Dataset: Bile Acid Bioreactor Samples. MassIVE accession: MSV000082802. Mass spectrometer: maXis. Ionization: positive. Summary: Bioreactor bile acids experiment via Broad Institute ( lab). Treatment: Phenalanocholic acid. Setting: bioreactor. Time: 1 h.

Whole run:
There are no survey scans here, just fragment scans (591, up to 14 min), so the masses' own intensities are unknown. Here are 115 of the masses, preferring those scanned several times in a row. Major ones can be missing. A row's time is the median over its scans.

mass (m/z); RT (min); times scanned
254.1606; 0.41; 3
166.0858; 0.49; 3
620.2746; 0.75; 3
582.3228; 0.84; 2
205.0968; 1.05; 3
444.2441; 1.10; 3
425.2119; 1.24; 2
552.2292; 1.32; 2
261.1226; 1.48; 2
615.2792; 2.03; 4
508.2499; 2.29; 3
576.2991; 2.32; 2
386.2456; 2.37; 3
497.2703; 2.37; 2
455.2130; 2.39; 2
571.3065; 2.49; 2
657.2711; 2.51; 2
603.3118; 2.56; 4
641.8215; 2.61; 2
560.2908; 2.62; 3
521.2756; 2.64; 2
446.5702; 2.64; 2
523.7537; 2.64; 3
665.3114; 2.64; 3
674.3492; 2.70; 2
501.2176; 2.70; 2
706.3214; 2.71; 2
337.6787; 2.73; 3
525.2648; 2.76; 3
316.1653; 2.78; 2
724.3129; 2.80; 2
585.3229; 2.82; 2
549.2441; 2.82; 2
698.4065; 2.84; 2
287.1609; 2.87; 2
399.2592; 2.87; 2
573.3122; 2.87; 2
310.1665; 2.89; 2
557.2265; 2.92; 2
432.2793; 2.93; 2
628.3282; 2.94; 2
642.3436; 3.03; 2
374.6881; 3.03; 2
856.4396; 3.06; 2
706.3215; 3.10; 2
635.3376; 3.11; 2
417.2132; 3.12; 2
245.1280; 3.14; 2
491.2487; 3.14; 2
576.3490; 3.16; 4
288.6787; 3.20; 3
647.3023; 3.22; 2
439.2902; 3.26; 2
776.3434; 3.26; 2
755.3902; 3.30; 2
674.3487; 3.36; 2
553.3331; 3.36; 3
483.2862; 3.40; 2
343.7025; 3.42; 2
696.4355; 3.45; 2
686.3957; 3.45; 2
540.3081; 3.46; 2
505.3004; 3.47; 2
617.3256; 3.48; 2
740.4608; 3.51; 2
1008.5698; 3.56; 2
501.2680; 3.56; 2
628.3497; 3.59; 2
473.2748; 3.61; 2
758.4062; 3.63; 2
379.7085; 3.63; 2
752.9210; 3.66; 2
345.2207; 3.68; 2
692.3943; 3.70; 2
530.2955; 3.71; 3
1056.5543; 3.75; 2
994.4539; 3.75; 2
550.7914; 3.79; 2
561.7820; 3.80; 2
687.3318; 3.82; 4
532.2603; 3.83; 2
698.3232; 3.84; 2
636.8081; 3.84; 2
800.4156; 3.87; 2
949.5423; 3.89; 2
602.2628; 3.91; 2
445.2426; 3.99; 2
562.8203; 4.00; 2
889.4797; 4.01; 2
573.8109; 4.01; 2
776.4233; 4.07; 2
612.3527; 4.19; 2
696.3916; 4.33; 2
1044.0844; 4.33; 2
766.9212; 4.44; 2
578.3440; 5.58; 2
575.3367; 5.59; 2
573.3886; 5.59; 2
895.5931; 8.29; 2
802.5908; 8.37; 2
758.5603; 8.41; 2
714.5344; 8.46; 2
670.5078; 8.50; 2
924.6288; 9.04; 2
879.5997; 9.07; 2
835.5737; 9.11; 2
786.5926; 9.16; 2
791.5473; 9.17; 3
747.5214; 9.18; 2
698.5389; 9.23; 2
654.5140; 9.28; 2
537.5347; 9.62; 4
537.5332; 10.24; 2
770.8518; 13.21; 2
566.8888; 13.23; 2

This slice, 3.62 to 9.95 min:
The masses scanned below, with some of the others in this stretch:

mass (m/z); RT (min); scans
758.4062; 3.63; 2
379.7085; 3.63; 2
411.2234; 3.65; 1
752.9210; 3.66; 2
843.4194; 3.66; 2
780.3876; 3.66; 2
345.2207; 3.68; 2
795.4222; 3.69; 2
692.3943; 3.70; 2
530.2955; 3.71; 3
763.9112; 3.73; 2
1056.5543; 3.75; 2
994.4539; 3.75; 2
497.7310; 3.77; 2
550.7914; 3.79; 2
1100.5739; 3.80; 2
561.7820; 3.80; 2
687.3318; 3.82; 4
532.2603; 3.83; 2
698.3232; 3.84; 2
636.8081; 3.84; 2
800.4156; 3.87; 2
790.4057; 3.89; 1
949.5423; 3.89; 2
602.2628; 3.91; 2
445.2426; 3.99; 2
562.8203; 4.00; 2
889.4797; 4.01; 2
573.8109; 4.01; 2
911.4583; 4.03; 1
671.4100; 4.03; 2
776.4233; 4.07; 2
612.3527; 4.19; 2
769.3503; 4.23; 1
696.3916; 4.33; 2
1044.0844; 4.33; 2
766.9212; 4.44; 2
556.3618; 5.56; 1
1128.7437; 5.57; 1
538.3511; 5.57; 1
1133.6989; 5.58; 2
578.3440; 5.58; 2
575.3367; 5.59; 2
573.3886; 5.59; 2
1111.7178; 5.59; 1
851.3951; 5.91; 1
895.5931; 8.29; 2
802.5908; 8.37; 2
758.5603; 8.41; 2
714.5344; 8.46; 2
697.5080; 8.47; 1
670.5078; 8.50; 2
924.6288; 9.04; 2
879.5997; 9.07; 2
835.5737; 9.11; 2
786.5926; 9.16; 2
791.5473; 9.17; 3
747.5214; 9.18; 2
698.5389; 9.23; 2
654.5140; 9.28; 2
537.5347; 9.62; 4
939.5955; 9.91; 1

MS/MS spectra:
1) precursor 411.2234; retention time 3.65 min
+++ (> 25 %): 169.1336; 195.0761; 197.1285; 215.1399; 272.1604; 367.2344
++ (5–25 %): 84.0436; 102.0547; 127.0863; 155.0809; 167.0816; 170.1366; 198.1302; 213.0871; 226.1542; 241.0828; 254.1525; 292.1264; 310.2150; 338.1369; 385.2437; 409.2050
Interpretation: The ion is C24H31N2O4+. May be an in-source fragment. (p = 0.91).
Peak formulas, by exact mass: 367.2344: C23H31N2O2+ (CO2 lost) | 338.1369: C20H20NO4+ (C4H11N lost) | 310.2150: C21H28NO+ | 254.1525: C17H20NO+ | 215.1399: C10H19N2O3+ | 213.0871: C9H13N2O4+ | 197.1285: C10H17N2O2+ | 195.0761: C9H11N2O3+ | 169.1336: C9H17N2O+ | 167.0816: C8H11N2O2+ | 155.0809: C7H11N2O2+ | 127.0863: C6H11N2O+ | 102.0547: C4H8NO2+ | 84.0436: C4H6NO+

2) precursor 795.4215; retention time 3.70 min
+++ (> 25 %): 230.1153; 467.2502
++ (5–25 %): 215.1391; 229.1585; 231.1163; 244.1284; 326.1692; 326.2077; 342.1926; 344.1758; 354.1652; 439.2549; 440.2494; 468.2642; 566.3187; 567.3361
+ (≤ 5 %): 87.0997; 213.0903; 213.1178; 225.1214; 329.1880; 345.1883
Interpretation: Likely formula C36H58N8O12 ([M+H]+, ion C36H59N8O12+). This scan alone may not settle the call. (p = 0.73).
Peak formulas, by exact mass: 229.1585: C16H21O+ | 215.1391: C10H19N2O3+

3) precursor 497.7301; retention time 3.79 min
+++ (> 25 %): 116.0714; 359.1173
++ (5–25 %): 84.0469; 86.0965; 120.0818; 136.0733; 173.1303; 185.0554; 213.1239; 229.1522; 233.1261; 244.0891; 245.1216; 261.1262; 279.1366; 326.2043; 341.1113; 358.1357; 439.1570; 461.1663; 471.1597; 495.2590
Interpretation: Fragments with one fitting formula: 116.0714 C5H10NO2+, 86.0965 C5H12N+.

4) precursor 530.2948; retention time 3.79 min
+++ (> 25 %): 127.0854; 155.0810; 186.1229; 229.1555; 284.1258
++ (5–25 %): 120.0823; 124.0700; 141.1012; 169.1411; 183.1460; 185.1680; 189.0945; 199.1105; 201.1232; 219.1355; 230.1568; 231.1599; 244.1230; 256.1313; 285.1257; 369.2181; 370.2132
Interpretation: Tentatively CCC(C)C(NC(=O)C1CCCN1C(=O)C(Cc1ccccc1)NC(=O)C1CCCN1C(=O)CN)C(=O)O or a related isomer (C27H39N5O6, [M+H]+). (p = 0.51).
Ranked candidates for C27H39N5O6 [M+H]+: CCC(C)C(NC(=O)C1CCCN1C(=O)C(Cc1ccccc1)NC(=O)C1CCCN1C(=O)CN)C(=O)O, p=29% | CC(C)CC(NC(=O)C1CCCN1C(=O)C(Cc1ccccc1)NC(=O)C1CCCN1C(=O)CN)C(=O)O, p=17% | not listed, p=54%
Peak formulas, by exact mass: 369.2181: C22H29N2O3+ | 244.1230: C5H18N5O6+ | 229.1555: C11H21N2O3+ | 201.1232: C9H17N2O3+ | 199.1105: C14H15O+ | 186.1229: C8H16N3O2+ | 155.0810: C7H11N2O2+ | 141.1012: C7H13N2O+ | 127.0854: C6H11N2O+ | 120.0823: C8H10N+

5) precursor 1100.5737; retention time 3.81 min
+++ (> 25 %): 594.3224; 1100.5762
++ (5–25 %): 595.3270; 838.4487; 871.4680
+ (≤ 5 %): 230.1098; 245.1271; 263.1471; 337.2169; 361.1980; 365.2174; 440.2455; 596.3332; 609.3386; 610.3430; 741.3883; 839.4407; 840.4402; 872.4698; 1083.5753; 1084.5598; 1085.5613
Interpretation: The ion is C55H78N11O13+.

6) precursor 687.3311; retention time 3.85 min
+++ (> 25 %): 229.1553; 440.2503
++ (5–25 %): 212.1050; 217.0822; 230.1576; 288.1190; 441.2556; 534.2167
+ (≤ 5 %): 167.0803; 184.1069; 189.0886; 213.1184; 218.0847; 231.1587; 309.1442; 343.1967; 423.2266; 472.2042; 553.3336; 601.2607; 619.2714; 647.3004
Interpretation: Not annotated.

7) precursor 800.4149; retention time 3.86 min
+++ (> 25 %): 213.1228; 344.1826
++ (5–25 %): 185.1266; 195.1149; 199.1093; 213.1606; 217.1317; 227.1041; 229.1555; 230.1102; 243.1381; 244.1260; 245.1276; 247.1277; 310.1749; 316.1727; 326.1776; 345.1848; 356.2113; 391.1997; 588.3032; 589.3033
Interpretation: Likely formula C39H57N7O11 ([M+H]+, ion C39H58N7O11+). This scan alone may not settle the call. (p = 0.84).
Peak formulas, by exact mass: 245.1276: C14H17N2O2+ | 244.1260: C5H18N5O6+ | 243.1381: C16H19O2+ | 229.1555: C11H21N2O3+ | 213.1606: C11H21N2O2+ | 213.1228: C10H17N2O3+

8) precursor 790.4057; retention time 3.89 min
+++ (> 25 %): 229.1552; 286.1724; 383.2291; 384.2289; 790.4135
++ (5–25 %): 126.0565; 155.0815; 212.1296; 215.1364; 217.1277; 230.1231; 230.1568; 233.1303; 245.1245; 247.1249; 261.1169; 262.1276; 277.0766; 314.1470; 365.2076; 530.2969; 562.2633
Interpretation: Tentatively CCC(C)C(NC(=O)C1CCCN1C(=O)CNC(=O)C1CCCN1C(=O)C(Cc1ccccc1)NC(=O)C1CCCN1C(=O)C(N)Cc1ccc(O)cc1)C(=O)O or a related isomer (C41H55N7O9, [M+H]+). (p = 0.62).
Peak formulas, by exact mass: 790.4135: C41H56N7O9+ precursor | 286.1724: C8H24N5O6+ | 247.1249: C17H15N2+ | 245.1245: C9H17N4O4+ | 229.1552: C11H21N2O3+ | 212.1296: C11H18NO3+ | 155.0815: C7H11N2O2+ | 126.0565: C6H8NO2+

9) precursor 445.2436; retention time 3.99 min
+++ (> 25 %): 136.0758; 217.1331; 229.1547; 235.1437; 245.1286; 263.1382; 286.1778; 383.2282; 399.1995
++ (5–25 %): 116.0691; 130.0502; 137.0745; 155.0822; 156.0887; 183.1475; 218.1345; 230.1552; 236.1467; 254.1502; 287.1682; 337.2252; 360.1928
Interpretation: Ranked ion formulas (unconfirmed): C23H33N4O5+, score 0.09. Neutral losses: C2H6O to 399.1995. Fragments with one fitting formula: 116.0691 C5H10NO2+.

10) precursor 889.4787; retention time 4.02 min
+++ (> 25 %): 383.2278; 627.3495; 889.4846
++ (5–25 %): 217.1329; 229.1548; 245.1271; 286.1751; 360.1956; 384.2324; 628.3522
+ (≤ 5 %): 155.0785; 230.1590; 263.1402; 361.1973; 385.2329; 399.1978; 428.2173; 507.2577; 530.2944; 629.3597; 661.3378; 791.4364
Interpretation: Tentatively CCC(C)C(NC(=O)C1CCCN1C(=O)CNC(=O)C1CCCN1C(=O)C(Cc1ccccc1)NC(=O)C1CCCN1C(=O)C(Cc1ccc(O)cc1)NC(=O)C(N)C(C)C)C(=O)O or a related isomer (C46H64N8O10, [M+H]+). (p = 0.51). Likely class: Carboxylic acids and derivatives.
Ranked candidates for C46H64N8O10 [M+H]+: CCC(C)C(NC(=O)C1CCCN1C(=O)CNC(=O)C1CCCN1C(=O)C(Cc1ccccc1)NC(=O)C1CCCN1C(=O)C(Cc1ccc(O)cc1)NC(=O)C(N)C(C)C)C(=O)O, p=38% | not listed, p=62%
Peak formulas, by exact mass: 889.4846: C46H65N8O10+ precursor | 229.1548: C11H21N2O3+ | 217.1329: C13H17N2O+

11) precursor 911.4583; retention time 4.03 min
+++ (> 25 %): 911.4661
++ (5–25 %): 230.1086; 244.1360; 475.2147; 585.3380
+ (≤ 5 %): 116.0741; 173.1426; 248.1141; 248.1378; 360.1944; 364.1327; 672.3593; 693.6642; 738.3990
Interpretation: Elutes with scan 10, and the two masses fit one molecule, C46H64N8O10, as [M+H]+ there and [M+Na]+ here. Tentatively CCC(C)C(NC(=O)C1CCCN1C(=O)CNC(=O)C1CCCN1C(=O)C(Cc1ccccc1)NC(=O)C1CCCN1C(=O)C(Cc1ccc(O)cc1)NC(=O)C(N)C(C)C)C(=O)O or a related isomer (C46H64N8O10, [M+Na]+). (p = 0.50) Likely class: Carboxylic acids and derivatives. This ion alone may not settle the call.

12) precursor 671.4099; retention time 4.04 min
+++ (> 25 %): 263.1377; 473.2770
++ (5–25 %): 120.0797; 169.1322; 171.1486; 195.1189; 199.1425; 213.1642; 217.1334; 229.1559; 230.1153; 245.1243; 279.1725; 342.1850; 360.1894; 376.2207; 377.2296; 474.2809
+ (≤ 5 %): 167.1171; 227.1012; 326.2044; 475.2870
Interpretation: Tentatively CC(C)CC(NC(=O)C(Cc1ccccc1)NC(=O)C1CCCN1C(=O)C1CCCN1C(=O)C(NC(=O)C(N)C(C)C)C(C)C)C(=O)O or a related isomer (C35H54N6O7, [M+H]+). (p = 0.56).
Peak formulas, by exact mass: 245.1243: C9H17N4O4+ | 217.1334: C13H17N2O+ | 213.1642: C16H21+ | 171.1486: C9H19N2O+ | 167.1171: C9H15N2O+ | 120.0797: C8H10N+

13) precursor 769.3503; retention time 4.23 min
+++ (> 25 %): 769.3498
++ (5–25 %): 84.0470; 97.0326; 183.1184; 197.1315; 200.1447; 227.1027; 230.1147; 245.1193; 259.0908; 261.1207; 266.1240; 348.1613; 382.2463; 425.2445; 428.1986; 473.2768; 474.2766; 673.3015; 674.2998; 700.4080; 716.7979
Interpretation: Likely formula C39H50N6O9 ([M+Na]+, ion C39H50N6NaO9+). This ion alone may not settle the call. (p = 0.88).
Peak formulas, by exact mass: 769.3498: C39H50N6NaO9+ precursor | 200.1447: C14H18N+

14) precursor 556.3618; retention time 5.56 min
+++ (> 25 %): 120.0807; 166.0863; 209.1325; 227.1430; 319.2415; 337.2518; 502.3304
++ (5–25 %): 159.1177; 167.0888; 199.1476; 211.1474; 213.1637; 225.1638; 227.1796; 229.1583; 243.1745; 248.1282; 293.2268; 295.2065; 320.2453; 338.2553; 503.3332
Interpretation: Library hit: Phe-CA; C33H49NO6; [M+H]+; CC(CCC(=O)NC(Cc1ccccc1)C(=O)O)C1CCC2C3C(O)CC4CC(O)CCC4(C)C3CC(O)C12C.
Peak formulas, by exact mass: 502.3304: C33H44NO3+ (3 H2O lost) | 337.2518: C24H33O+ | 319.2415: C24H31+ | 295.2065: C21H27O+ | 293.2268: C22H29+ | 248.1282: C14H18NO3+ from *C(C)CCC(=O)NC(Cc1ccccc1)C(=O)O | 243.1745: C17H23O+ | 229.1583: C16H21O+ | 227.1796: C17H23+ | 227.1430: C16H19O+ | 225.1638: C17H21+ | 213.1637: C16H21+ | 211.1474: C16H19+ | 209.1325: C16H17+ | 199.1476: C15H19+ | 166.0863: C9H12NO2+ from *NC(Cc1ccccc1)C(=O)O | 159.1177: C12H15+ | 120.0807: C8H10N+ phenylalanine immonium

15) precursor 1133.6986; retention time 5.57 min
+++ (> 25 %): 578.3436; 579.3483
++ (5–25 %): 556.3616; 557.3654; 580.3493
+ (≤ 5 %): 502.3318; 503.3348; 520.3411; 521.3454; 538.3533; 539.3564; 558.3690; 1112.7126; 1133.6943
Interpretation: Appears at about the same time as scan 14, and the two masses fit one molecule, C33H49NO6, as [M+H]+ there and [2M+Na]+ here. So this ion is probably C66H98N2NaO12+.

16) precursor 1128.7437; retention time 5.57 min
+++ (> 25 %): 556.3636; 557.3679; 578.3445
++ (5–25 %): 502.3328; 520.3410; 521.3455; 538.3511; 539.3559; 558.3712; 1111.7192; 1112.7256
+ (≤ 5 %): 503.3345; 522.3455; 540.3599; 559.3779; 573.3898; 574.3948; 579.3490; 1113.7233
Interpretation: Appears at about the same time as scan 14, and the two masses fit one molecule, C33H49NO6, as [M+H]+ there and [2M+NH4]+ here. The ion is then C66H102N3O12+.

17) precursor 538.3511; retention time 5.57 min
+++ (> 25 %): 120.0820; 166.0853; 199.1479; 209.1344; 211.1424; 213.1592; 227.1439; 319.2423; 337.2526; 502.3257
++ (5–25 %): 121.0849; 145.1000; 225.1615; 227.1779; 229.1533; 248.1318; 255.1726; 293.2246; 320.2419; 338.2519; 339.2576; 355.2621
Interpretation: Appears at about the same time as scan 14, and the two masses fit one molecule, C33H49NO6, as [M+H]+ there and [M+H-H2O]+ here. So this ion is probably C33H48NO5+.
Peak formulas, by exact mass: 502.3257: C33H44NO3+ (2 H2O lost) | 355.2621: C24H35O2+ | 337.2526: C24H33O+ | 320.2419: C16H34NO5+ | 319.2423: C24H31+ | 293.2246: C22H29+ | 255.1726: C18H23O+ | 227.1779: C17H23+ | 227.1439: C16H19O+ | 225.1615: C17H21+ | 209.1344: C16H17+ | 199.1479: C15H19+ | 166.0853: C9H12NO2+ | 145.1000: C11H13+ | 120.0820: C8H10N+

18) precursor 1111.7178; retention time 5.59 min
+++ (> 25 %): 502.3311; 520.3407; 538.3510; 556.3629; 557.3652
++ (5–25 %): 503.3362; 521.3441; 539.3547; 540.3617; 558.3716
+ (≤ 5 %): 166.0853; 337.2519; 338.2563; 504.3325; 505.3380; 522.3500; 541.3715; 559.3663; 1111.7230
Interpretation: Comes out with scan 14, and the two masses fit one molecule, C33H49NO6, as [M+H]+ there and [2M+H]+ here. That would make the ion C66H99N2O12+.

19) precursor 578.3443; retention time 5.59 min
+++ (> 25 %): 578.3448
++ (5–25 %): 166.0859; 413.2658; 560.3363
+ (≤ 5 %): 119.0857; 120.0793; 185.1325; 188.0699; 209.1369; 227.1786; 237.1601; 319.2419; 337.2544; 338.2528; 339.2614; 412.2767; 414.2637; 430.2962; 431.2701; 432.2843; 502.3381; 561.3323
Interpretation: Comes out with scan 14, and the two masses fit one molecule, C33H49NO6, as [M+H]+ there and [M+Na]+ here. That would make the ion C33H49NNaO6+.
Peak formulas, by exact mass: 578.3448: C33H49NNaO6+ precursor | 560.3363: C33H47NNaO5+ (H2O lost) | 338.2528: C16H36NO6+ | 209.1369: C9H21O5+ | 185.1325: C14H17+ | 166.0859: C9H12NO2+ | 119.0857: C9H11+

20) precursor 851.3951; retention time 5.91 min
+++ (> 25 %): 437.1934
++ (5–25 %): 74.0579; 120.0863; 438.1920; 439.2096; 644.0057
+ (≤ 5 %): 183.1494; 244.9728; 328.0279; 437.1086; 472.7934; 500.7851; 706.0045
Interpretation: Tentative composition C48H60NaO12+. (p = 0.62)

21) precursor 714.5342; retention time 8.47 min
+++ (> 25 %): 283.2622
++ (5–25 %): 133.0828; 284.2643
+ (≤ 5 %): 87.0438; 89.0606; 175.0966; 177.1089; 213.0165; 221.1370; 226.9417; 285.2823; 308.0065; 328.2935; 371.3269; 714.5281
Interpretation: Likely CCCCCCCCCCCCCCCC(=O)OCCOCCOCCOCCOCCOCCOCCOCCOCCOCCO or a close isomer (C36H72O12, [M+NH4]+). (p = 0.73).
Peak formulas, by exact mass: 714.5281: C36H76NO12+ precursor | 283.2622: C18H35O2+

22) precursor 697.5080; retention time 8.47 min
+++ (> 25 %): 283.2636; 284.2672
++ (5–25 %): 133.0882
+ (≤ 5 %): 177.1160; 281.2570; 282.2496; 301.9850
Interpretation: Elutes with scan 21, and together they fit one molecule, C36H72O12, as [M+NH4]+ there and [M+H]+ here. That would make the ion C36H73O12+.
Peak formulas, by exact mass: 283.2636: C18H35O2+

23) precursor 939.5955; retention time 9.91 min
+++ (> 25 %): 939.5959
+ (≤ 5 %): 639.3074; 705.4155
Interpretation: [M+Na]+ of C56H84O10; best candidate, uncertain: CC(C)(C)c1cc(CCC(=O)OCC(CO)(COC(=O)CCc2cc(C(C)(C)C)c(O)c(C(C)(C)C)c2)COC(=O)CCc2cc(C(C)(C)C)c(O)c(C(C)(C)C)c2)cc(C(C)(C)C)c1O. This ion alone may not settle the call. (p = 0.67).
Peak formulas, by exact mass: 939.5959: C56H84NaO10+ precursor | 705.4155: C44H58NaO6+ | 639.3074: C34H48NaO10+

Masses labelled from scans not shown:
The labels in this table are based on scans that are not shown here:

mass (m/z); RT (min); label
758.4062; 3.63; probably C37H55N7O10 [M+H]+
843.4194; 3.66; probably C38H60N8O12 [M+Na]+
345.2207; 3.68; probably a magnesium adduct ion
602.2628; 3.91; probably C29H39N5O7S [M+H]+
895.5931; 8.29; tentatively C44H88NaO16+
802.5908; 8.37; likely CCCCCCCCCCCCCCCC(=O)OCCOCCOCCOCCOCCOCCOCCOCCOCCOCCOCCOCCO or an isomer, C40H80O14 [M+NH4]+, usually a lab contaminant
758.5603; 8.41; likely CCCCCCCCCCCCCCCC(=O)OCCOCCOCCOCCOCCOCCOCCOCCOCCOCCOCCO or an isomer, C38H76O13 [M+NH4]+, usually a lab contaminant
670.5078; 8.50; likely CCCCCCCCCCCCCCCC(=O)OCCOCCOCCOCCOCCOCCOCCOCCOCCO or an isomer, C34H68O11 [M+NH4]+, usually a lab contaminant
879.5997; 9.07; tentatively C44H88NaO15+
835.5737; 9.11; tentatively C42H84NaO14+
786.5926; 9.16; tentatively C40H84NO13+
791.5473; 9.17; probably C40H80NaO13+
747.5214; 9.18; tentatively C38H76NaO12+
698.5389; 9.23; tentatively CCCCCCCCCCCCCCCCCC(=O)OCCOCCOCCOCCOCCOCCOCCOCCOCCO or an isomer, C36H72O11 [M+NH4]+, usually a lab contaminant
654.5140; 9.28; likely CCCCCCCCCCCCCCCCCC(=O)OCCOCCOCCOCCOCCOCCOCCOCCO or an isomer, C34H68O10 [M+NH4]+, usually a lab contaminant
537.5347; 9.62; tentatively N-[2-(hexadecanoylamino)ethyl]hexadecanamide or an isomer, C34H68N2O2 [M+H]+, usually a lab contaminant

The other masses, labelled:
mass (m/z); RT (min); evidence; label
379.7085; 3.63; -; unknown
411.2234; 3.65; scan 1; probably C24H31N2O4+
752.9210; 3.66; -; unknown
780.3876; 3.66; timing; probably [M+Na]+ of the molecule that gives 758.4062 (C37H55N7O10)
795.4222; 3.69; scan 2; probably C36H58N8O12 [M+H]+
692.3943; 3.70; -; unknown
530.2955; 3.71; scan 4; tentatively CCC(C)C(NC(=O)C1CCCN1C(=O)C(Cc1ccccc1)NC(=O)C1CCCN1C(=O)CN)C(=O)O or an isomer, C27H39N5O6 [M+H]+
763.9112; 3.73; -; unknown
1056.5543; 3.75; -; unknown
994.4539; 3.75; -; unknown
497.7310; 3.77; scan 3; unknown
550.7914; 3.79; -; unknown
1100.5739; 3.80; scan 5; probably C55H78N11O13+
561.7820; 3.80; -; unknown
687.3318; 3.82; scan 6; unknown
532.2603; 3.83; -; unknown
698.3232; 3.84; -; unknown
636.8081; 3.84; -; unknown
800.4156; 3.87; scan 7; probably C39H57N7O11 [M+H]+
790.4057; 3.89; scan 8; tentatively CCC(C)C(NC(=O)C1CCCN1C(=O)CNC(=O)C1CCCN1C(=O)C(Cc1ccccc1)NC(=O)C1CCCN1C(=O)C(N)Cc1ccc(O)cc1)C(=O)O or an isomer, C41H55N7O9 [M+H]+
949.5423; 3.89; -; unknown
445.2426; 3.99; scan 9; unknown
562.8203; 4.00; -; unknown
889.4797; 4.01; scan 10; tentatively CCC(C)C(NC(=O)C1CCCN1C(=O)CNC(=O)C1CCCN1C(=O)C(Cc1ccccc1)NC(=O)C1CCCN1C(=O)C(Cc1ccc(O)cc1)NC(=O)C(N)C(C)C)C(=O)O or an isomer, C46H64N8O10 [M+H]+
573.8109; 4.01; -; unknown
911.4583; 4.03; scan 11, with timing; probably [M+Na]+ of the molecule that gives 889.4797 (C46H64N8O10)
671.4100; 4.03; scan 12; tentatively CC(C)CC(NC(=O)C(Cc1ccccc1)NC(=O)C1CCCN1C(=O)C1CCCN1C(=O)C(NC(=O)C(N)C(C)C)C(C)C)C(=O)O or an isomer, C35H54N6O7 [M+H]+
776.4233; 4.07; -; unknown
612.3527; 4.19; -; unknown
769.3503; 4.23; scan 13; probably C39H50N6O9 [M+Na]+
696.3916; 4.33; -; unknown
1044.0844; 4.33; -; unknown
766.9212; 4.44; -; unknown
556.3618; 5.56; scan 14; putatively Phe-CA, C33H49NO6 [M+H]+
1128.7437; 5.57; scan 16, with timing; probably [2M+NH4]+ of the molecule that gives 556.3618 (putatively Phe-CA)
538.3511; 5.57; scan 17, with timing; probably [M+H-H2O]+ of the molecule that gives 556.3618 (putatively Phe-CA)
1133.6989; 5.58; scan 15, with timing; probably [2M+Na]+ of the molecule that gives 556.3618 (putatively Phe-CA)
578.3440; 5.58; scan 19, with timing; probably [M+Na]+ of the molecule that gives 556.3618 (putatively Phe-CA)
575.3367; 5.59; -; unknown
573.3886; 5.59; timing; probably [M+NH4]+ of the molecule that gives 556.3618 (putatively Phe-CA)
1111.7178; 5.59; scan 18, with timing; probably [2M+H]+ of the molecule that gives 556.3618 (putatively Phe-CA)
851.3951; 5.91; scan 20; tentatively C48H60NaO12+
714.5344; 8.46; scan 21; likely CCCCCCCCCCCCCCCC(=O)OCCOCCOCCOCCOCCOCCOCCOCCOCCOCCO or an isomer, C36H72O12 [M+NH4]+, usually a lab contaminant
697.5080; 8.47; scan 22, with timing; probably [M+H]+ of the molecule that gives 714.5344 (C36H72O12), usually a lab contaminant
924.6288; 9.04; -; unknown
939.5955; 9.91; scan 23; tentatively CC(C)(C)c1cc(CCC(=O)OCC(CO)(COC(=O)CCc2cc(C(C)(C)C)c(O)c(C(C)(C)C)c2)COC(=O)CCc2cc(C(C)(C)C)c(O)c(C(C)(C)C)c2)cc(C(C)(C)C)c1O, C56H84O10 [M+Na]+, usually a lab contaminant

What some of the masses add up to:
- At 3.63 min, 2 masses probably come from one molecule, C37H55N7O10: 758.4062 [M+H]+ and 780.3876 [M+Na]+.
- At 4.01 min, 2 masses probably come from one molecule, tentatively CCC(C)C(NC(=O)C1CCCN1C(=O)CNC(=O)C1CCCN1C(=O)C(Cc1ccccc1)NC(=O)C1CCCN1C(=O)C(Cc1ccc(O)cc1)NC(=O)C(N)C(C)C)C(=O)O or an isomer (C46H64N8O10): 889.4797 [M+H]+ and 911.4583 [M+Na]+.
- At 5.56 min, 7 masses probably come from one molecule, putatively Phe-CA (C33H49NO6): 556.3618 [M+H]+, 578.3440 [M+Na]+, 573.3886 [M+NH4]+, 538.3511 [M+H-H2O]+, 1111.7178 [2M+H]+, 1133.6989 [2M+Na]+ and 1128.7437 [2M+NH4]+.
- At 8.46 min, 2 masses probably come from one molecule, likely CCCCCCCCCCCCCCCC(=O)OCCOCCOCCOCCOCCOCCOCCOCCOCCOCCO or an isomer (C36H72O12), usually a lab contaminant: 714.5344 [M+NH4]+ and 697.5080 [M+H]+.